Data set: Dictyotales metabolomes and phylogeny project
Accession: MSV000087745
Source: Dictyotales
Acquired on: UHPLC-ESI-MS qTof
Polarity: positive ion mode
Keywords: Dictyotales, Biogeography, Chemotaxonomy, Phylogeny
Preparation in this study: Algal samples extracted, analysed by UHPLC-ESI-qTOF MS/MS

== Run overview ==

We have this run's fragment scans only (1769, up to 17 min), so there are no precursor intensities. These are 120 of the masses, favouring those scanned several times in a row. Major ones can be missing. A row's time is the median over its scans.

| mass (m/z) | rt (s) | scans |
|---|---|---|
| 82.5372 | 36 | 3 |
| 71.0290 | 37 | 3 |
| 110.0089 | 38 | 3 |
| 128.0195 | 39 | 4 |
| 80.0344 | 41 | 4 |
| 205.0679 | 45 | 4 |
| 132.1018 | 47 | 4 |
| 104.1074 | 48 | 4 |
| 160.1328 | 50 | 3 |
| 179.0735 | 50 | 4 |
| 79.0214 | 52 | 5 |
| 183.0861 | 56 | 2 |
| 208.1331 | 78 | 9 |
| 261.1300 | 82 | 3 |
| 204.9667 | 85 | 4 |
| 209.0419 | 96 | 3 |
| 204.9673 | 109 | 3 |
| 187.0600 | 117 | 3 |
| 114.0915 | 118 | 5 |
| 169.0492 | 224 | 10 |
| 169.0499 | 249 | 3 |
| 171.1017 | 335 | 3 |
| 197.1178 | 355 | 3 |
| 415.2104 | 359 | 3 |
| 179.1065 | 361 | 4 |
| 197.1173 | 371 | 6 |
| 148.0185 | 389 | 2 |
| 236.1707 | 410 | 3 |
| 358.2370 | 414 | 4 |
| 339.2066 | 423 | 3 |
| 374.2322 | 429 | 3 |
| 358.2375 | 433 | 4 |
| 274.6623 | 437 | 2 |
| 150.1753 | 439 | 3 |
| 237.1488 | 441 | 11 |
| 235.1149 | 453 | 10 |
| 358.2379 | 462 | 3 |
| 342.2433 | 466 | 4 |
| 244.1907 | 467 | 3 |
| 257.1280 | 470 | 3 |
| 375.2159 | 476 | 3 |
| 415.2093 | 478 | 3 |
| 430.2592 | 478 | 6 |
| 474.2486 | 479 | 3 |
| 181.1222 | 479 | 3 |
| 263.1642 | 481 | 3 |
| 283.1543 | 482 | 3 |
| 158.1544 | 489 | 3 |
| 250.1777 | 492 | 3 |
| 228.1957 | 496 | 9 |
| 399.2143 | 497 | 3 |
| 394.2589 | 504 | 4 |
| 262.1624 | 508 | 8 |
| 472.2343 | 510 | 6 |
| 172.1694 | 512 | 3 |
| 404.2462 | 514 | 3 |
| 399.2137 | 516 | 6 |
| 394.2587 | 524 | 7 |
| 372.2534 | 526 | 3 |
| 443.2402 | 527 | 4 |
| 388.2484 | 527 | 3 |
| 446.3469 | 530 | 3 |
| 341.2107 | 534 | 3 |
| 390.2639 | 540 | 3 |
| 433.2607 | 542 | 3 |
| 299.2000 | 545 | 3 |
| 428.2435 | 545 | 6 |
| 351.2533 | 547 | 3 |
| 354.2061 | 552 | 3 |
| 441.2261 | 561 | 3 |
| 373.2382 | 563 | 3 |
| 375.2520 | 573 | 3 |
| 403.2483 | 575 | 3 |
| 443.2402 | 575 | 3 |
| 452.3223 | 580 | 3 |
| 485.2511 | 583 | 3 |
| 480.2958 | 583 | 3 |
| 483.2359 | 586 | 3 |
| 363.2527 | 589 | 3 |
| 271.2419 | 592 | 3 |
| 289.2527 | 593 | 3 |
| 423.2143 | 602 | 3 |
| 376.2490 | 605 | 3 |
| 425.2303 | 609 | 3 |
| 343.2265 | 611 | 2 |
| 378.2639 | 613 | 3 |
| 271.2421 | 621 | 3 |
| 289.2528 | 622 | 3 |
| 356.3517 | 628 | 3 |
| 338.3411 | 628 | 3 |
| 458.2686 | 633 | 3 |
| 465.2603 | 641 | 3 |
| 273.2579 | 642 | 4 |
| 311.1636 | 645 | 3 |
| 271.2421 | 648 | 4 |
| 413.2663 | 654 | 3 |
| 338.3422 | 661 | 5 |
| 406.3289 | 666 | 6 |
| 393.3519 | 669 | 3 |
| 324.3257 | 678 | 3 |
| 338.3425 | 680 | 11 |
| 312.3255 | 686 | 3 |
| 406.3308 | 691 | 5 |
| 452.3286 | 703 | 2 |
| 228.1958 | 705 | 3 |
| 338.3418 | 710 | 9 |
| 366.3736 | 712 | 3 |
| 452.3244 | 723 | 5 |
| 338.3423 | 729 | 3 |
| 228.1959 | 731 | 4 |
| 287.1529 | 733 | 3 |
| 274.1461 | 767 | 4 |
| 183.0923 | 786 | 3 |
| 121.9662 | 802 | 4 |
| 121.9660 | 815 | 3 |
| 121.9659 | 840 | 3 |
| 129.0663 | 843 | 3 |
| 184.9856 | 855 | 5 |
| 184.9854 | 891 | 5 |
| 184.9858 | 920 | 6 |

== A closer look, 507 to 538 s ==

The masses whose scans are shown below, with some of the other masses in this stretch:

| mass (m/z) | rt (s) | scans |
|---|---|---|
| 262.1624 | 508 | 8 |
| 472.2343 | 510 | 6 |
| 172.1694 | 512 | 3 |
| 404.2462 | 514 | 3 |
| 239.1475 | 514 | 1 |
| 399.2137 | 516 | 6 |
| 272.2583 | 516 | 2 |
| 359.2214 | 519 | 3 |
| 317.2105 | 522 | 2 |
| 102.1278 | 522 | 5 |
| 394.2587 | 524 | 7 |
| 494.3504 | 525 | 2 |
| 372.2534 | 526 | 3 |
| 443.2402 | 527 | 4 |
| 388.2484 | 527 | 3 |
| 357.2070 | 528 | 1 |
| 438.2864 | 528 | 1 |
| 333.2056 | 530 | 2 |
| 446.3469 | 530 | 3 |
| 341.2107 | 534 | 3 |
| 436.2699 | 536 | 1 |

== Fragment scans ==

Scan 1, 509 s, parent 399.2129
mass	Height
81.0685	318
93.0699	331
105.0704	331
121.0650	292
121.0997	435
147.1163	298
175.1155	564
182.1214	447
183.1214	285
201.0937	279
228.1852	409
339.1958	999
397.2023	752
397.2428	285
Likely formula C22H32O5 ([M+Na]+, ion C22H32NaO5+).

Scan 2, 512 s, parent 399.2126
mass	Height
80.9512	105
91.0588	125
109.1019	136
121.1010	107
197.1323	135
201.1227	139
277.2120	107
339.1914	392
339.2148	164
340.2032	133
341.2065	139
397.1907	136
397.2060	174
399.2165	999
Best ion formula, uncertain: C22H32NaO5+.

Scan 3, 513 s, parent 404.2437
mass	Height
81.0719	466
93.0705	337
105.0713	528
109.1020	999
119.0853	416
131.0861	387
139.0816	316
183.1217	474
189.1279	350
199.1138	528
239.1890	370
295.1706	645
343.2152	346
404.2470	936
Low-mass fragments fit 131.0861 C10H11+, 119.0853 C9H11+, 109.1020 C8H13+, 93.0705 C7H9+.

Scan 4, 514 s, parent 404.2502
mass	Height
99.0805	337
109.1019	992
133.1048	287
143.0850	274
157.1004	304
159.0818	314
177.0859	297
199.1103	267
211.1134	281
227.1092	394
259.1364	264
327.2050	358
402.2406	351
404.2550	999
Low-mass fragments fit 157.1004 C12H13+, 143.0850 C11H11+, 109.1019 C8H13+.

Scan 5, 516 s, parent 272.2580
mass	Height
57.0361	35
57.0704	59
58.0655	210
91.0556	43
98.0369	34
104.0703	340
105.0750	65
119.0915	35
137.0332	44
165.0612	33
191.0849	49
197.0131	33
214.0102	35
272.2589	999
Ion formula C16H34NO2+; adduct and structure open.
Assigned peaks: 57.0704 C4H9+; 58.0655 C3H8N+; 104.0703 C4H10NO2+; 272.2589 C16H34NO2+ precursor
Ranked candidates: 24% 2-(Dodecyldimethylammonio)acetate, CCCCCCCCCCCC[N+](C)(C)CC(=O)[O-] as [M+H]+; 5% dodecyl 2-(dimethylamino)acetate, CCCCCCCCCCCCOC(=O)CN(C)C as [M+H]+; 4% Dodecyl methacrylate, C=C(C)C(=O)OCCCCCCCCCCCC as [M+NH4]+; 67% none of these

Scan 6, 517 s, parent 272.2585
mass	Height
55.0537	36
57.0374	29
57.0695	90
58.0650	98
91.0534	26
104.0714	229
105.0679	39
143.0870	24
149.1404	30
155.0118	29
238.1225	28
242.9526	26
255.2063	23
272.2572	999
Ion formula C16H34NO2+; adduct and structure open.
Assigned peaks: 55.0537 C4H7+; 57.0695 C4H9+; 58.0650 C3H8N+; 91.0534 C7H7+; 104.0714 C4H10NO2+; 272.2572 C16H34NO2+ precursor
Ranked candidates: 24% 2-(Dodecyldimethylammonio)acetate, CCCCCCCCCCCC[N+](C)(C)CC(=O)[O-] as [M+H]+; 8% Dodecyl methacrylate, C=C(C)C(=O)OCCCCCCCCCCCC as [M+NH4]+; 68% none of these

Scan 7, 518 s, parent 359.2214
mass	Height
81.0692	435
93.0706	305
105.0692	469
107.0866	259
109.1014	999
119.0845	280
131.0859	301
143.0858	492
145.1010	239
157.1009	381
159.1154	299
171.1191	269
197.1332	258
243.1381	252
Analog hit: 7-hydroxy-1,4a-dimethyl-9-oxo-7-propan-2-yl-2,3,4,4b,5,6,10,10a-octahydrophenanthrene-1-carboxylic acid | CC(C)C1(O)C=C2C(=O)CC3C(C)(C(=O)O)CCCC3(C)C2CC1 | [M+H-H2O]+ | delta +42.0106 | +C2H2O. Ion formula C22H31O4+. The link is tentative.
Assigned peaks: 81.0692 C6H9+; 93.0706 C7H9+; 105.0692 C8H9+; 109.1014 C8H13+; 119.0845 C9H11+; 131.0859 C10H11+; 143.0858 C11H11+; 145.1010 C11H13+; 157.1009 C12H13+; 197.1332 C15H17+; 243.1381 C16H19O2+

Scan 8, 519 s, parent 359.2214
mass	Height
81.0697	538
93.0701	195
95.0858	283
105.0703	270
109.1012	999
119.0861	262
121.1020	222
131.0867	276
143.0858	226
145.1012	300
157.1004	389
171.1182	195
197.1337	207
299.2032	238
Ion formula C22H31O4+; adduct and structure open.
Assigned peaks: 81.0697 C6H9+; 93.0701 C7H9+; 95.0858 C7H11+; 105.0703 C8H9+; 109.1012 C8H13+; 119.0861 C9H11+; 121.1020 C9H13+; 143.0858 C11H11+; 145.1012 C11H13+; 157.1004 C12H13+

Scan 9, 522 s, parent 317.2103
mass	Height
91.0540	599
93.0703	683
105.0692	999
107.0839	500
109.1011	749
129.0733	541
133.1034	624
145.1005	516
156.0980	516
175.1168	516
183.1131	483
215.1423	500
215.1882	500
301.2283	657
Likely formula C20H28O3 ([M+H]+, ion C20H29O3+). Much of the strong signal is not assigned to this ion.

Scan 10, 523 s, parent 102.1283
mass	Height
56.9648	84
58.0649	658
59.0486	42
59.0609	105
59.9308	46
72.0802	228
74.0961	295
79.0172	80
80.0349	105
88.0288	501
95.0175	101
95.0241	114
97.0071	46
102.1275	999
Losses from the precursor: C2H4 to 74.0961. Low-mass fragments fit 74.0961 C4H12N+, 72.0802 C4H10N+, 58.0649 C3H8N+.

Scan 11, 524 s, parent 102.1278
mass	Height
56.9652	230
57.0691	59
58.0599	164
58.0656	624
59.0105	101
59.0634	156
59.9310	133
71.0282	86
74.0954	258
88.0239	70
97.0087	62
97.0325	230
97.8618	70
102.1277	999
Ion formula C6H16N+; adduct and structure open. This scan alone may not settle the call.

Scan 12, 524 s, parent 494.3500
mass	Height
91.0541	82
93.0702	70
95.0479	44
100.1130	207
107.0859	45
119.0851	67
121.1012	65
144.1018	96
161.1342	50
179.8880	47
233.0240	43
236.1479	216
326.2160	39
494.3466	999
Best ion formula, uncertain: C28H48NO6+. This scan alone may not settle the call.
Assigned peaks: 91.0541 C7H7+; 93.0702 C7H9+; 100.1130 C6H14N+; 107.0859 C8H11+; 119.0851 C9H11+; 121.1012 C9H13+; 144.1018 C7H14NO2+; 236.1479 C10H22NO5+; 494.3466 C28H48NO6+ precursor

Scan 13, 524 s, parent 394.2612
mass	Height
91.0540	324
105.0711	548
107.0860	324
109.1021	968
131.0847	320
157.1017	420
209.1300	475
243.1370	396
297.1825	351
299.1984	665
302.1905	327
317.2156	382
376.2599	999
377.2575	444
Low-mass fragments fit 157.1017 C12H13+, 131.0847 C10H11+, 107.0860 C8H11+, 91.0540 C7H7+.

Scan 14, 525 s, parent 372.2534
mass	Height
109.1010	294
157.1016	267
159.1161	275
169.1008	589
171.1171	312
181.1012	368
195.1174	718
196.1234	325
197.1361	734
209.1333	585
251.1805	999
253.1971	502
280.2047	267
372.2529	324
Best ion formula, uncertain: C23H34NO3+.
Assigned peaks: 109.1010 C8H13+; 157.1016 C12H13+; 159.1161 C12H15+; 169.1008 C13H13+; 171.1171 C13H15+; 181.1012 C14H13+; 195.1174 C15H15+; 209.1333 C16H17+; 251.1805 C19H23+; 280.2047 C20H26N+ (C3H8O3 lost); 372.2529 C23H34NO3+ precursor

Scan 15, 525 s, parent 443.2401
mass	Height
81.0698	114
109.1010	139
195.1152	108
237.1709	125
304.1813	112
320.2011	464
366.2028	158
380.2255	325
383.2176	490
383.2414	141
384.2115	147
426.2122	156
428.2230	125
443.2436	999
Low-mass fragments fit 109.1010 C8H13+, 81.0698 C6H9+.

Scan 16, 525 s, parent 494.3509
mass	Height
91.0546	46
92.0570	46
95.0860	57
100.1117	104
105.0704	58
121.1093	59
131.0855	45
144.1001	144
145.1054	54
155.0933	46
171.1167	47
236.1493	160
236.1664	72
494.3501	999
Low-mass fragments fit 171.1167 C13H15+, 131.0855 C10H11+, 105.0704 C8H9+, 100.1117 C6H14N+, 95.0860 C7H11+, 91.0546 C7H7+.

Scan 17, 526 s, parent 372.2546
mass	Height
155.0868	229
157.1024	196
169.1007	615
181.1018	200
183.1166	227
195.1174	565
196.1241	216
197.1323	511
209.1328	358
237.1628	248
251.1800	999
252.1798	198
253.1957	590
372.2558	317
Best ion formula, uncertain: C23H34NO3+.
Assigned peaks: 169.1007 C13H13+; 181.1018 C14H13+; 183.1166 C14H15+; 195.1174 C15H15+; 196.1241 C15H16+•; 197.1323 C15H17+; 209.1328 C16H17+; 237.1628 C18H21+; 251.1800 C19H23+; 253.1957 C19H25+; 372.2558 C23H34NO3+ precursor

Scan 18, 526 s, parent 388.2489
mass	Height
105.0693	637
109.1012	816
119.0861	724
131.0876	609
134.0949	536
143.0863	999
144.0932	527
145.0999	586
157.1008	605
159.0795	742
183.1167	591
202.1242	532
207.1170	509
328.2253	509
Best ion formula, uncertain: C23H34NO4+. This scan alone may not settle the call.
Assigned peaks: 105.0693 C8H9+; 109.1012 C8H13+; 119.0861 C9H11+; 143.0863 C11H11+; 144.0932 C11H12+•; 157.1008 C12H13+; 159.0795 C11H11O+; 183.1167 C14H15+; 207.1170 C16H15+; 328.2253 C21H30NO2+ (C2H4O2 lost)

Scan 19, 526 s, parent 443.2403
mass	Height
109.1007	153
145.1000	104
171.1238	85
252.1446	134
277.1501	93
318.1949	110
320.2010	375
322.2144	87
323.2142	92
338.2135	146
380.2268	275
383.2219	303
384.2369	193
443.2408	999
Ion formula C24H36NaO6+; adduct and structure open. This scan alone may not settle the call.

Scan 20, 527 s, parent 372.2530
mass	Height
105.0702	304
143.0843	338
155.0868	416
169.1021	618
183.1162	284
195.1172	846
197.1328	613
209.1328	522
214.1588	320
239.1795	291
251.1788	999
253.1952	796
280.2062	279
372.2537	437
Best ion formula, uncertain: C23H34NO3+.
Assigned peaks: 105.0702 C8H9+; 169.1021 C13H13+; 183.1162 C14H15+; 195.1172 C15H15+; 197.1328 C15H17+; 209.1328 C16H17+; 214.1588 C15H20N+; 239.1795 C18H23+; 251.1788 C19H23+; 253.1952 C19H25+; 280.2062 C20H26N+ (C3H8O3 lost); 372.2537 C23H34NO3+ precursor

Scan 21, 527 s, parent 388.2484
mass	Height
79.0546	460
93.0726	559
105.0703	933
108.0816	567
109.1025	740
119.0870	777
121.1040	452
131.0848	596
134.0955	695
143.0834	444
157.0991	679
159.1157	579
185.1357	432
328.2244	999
Best ion formula, uncertain: C23H34NO4+.

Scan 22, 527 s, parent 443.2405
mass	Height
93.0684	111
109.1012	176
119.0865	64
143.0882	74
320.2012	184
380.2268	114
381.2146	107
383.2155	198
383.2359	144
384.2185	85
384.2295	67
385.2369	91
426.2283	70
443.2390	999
Ion formula C24H36NaO6+; adduct and structure open. This scan alone may not settle the call.

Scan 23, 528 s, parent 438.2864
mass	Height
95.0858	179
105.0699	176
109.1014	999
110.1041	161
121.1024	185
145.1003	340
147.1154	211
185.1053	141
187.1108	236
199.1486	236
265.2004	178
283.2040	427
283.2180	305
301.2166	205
Low-mass fragments fit 145.1003 C11H13+, 109.1014 C8H13+, 105.0699 C8H9+, 95.0858 C7H11+.

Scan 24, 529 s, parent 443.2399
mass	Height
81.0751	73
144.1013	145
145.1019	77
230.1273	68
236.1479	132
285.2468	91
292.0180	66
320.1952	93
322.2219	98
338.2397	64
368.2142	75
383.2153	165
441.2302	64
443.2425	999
Ion formula C24H36NaO6+; adduct and structure open. This scan alone may not settle the call.

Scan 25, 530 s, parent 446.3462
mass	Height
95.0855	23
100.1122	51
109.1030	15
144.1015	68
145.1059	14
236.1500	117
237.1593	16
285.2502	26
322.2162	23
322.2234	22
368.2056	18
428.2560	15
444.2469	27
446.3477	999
LDGTS 14:0, C24H47NO6, [M+H]+; lyso-DGTS or lyso-DGTA betaine lipid by its class-specific fragments.
Assigned peaks: 95.0855 C7H11+; 100.1122 C6H14N+; 144.1015 C7H14NO2+; 236.1500 C10H22NO5+; 322.2234 C15H32NO6+; 446.3477 C24H48NO6+ precursor

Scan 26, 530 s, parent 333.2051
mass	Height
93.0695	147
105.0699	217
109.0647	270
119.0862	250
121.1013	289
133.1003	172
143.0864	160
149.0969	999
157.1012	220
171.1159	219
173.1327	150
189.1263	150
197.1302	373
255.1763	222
Ion formula C20H29O4+; adduct and structure open.
Assigned peaks: 93.0695 C7H9+; 105.0699 C8H9+; 109.0647 C7H9O+; 119.0862 C9H11+; 121.1013 C9H13+; 133.1003 C10H13+; 143.0864 C11H11+; 149.0969 C10H13O+; 157.1012 C12H13+; 171.1159 C13H15+; 173.1327 C13H17+; 189.1263 C13H17O+

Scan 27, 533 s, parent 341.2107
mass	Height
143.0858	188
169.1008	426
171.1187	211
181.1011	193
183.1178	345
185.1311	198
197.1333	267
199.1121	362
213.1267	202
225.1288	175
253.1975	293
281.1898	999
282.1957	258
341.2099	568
Best ion formula, uncertain: C22H29O3+.
Assigned peaks: 143.0858 C11H11+; 169.1008 C13H13+; 181.1011 C14H13+; 183.1178 C14H15+; 197.1333 C15H17+; 199.1121 C14H15O+; 213.1267 C15H17O+; 281.1898 C20H25O+ (C2H4O2 lost); 341.2099 C22H29O3+ precursor

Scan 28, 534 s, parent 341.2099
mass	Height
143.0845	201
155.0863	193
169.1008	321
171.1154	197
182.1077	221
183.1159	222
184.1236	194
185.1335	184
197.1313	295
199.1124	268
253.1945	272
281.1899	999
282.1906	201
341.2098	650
Best ion formula, uncertain: C22H29O3+.
Assigned peaks: 143.0845 C11H11+; 155.0863 C12H11+; 169.1008 C13H13+; 183.1159 C14H15+; 184.1236 C14H16+•; 185.1335 C14H17+; 197.1313 C15H17+; 199.1124 C14H15O+; 253.1945 C19H25+ (C3H4O3 lost); 281.1899 C20H25O+ (C2H4O2 lost); 341.2098 C22H29O3+ precursor

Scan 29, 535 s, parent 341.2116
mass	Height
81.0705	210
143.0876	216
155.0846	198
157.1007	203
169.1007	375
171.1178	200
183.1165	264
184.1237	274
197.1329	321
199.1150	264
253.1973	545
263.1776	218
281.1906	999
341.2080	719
Losses from the precursor: C2H4O2 to 281.1906. Low-mass fragments fit 169.1007 C13H13+, 157.1007 C12H13+, 155.0846 C12H11+, 81.0705 C6H9+.

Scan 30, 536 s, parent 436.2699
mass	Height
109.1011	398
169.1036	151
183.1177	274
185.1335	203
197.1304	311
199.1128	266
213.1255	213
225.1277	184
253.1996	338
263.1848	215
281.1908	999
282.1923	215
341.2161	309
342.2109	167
Low-mass fragments fit 109.1011 C8H13+.

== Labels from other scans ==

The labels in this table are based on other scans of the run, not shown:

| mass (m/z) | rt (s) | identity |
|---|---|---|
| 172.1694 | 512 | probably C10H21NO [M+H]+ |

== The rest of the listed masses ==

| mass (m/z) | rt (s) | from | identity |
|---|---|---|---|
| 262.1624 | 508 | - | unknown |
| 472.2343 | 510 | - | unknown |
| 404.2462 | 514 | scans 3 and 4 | unknown |
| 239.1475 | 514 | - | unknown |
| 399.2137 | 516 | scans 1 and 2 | probably C22H32O5 [M+Na]+ |
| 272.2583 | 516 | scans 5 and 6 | C16H34NO2+ |
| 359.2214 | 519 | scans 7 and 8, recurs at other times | C22H31O4+ (perhaps background, or a peak's tail) |
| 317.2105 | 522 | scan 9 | probably C20H28O3 [M+H]+ (the spectrum may be mixed) |
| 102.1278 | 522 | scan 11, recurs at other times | probably C6H16N+ (perhaps background, or a peak's tail) |
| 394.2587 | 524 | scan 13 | unknown |
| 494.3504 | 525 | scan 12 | tentatively C28H48NO6+ |
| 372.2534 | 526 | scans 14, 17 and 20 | tentatively C23H34NO3+ |
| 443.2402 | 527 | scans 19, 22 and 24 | probably C24H36NaO6+ |
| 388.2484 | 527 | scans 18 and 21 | tentatively C23H34NO4+ |
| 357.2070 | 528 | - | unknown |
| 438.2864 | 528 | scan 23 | unknown |
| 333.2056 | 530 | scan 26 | C20H29O4+ |
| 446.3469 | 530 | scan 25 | LDGTS 14:0, C24H47NO6 [M+H]+ |
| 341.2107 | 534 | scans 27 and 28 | tentatively C22H29O3+ |
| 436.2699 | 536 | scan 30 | unknown |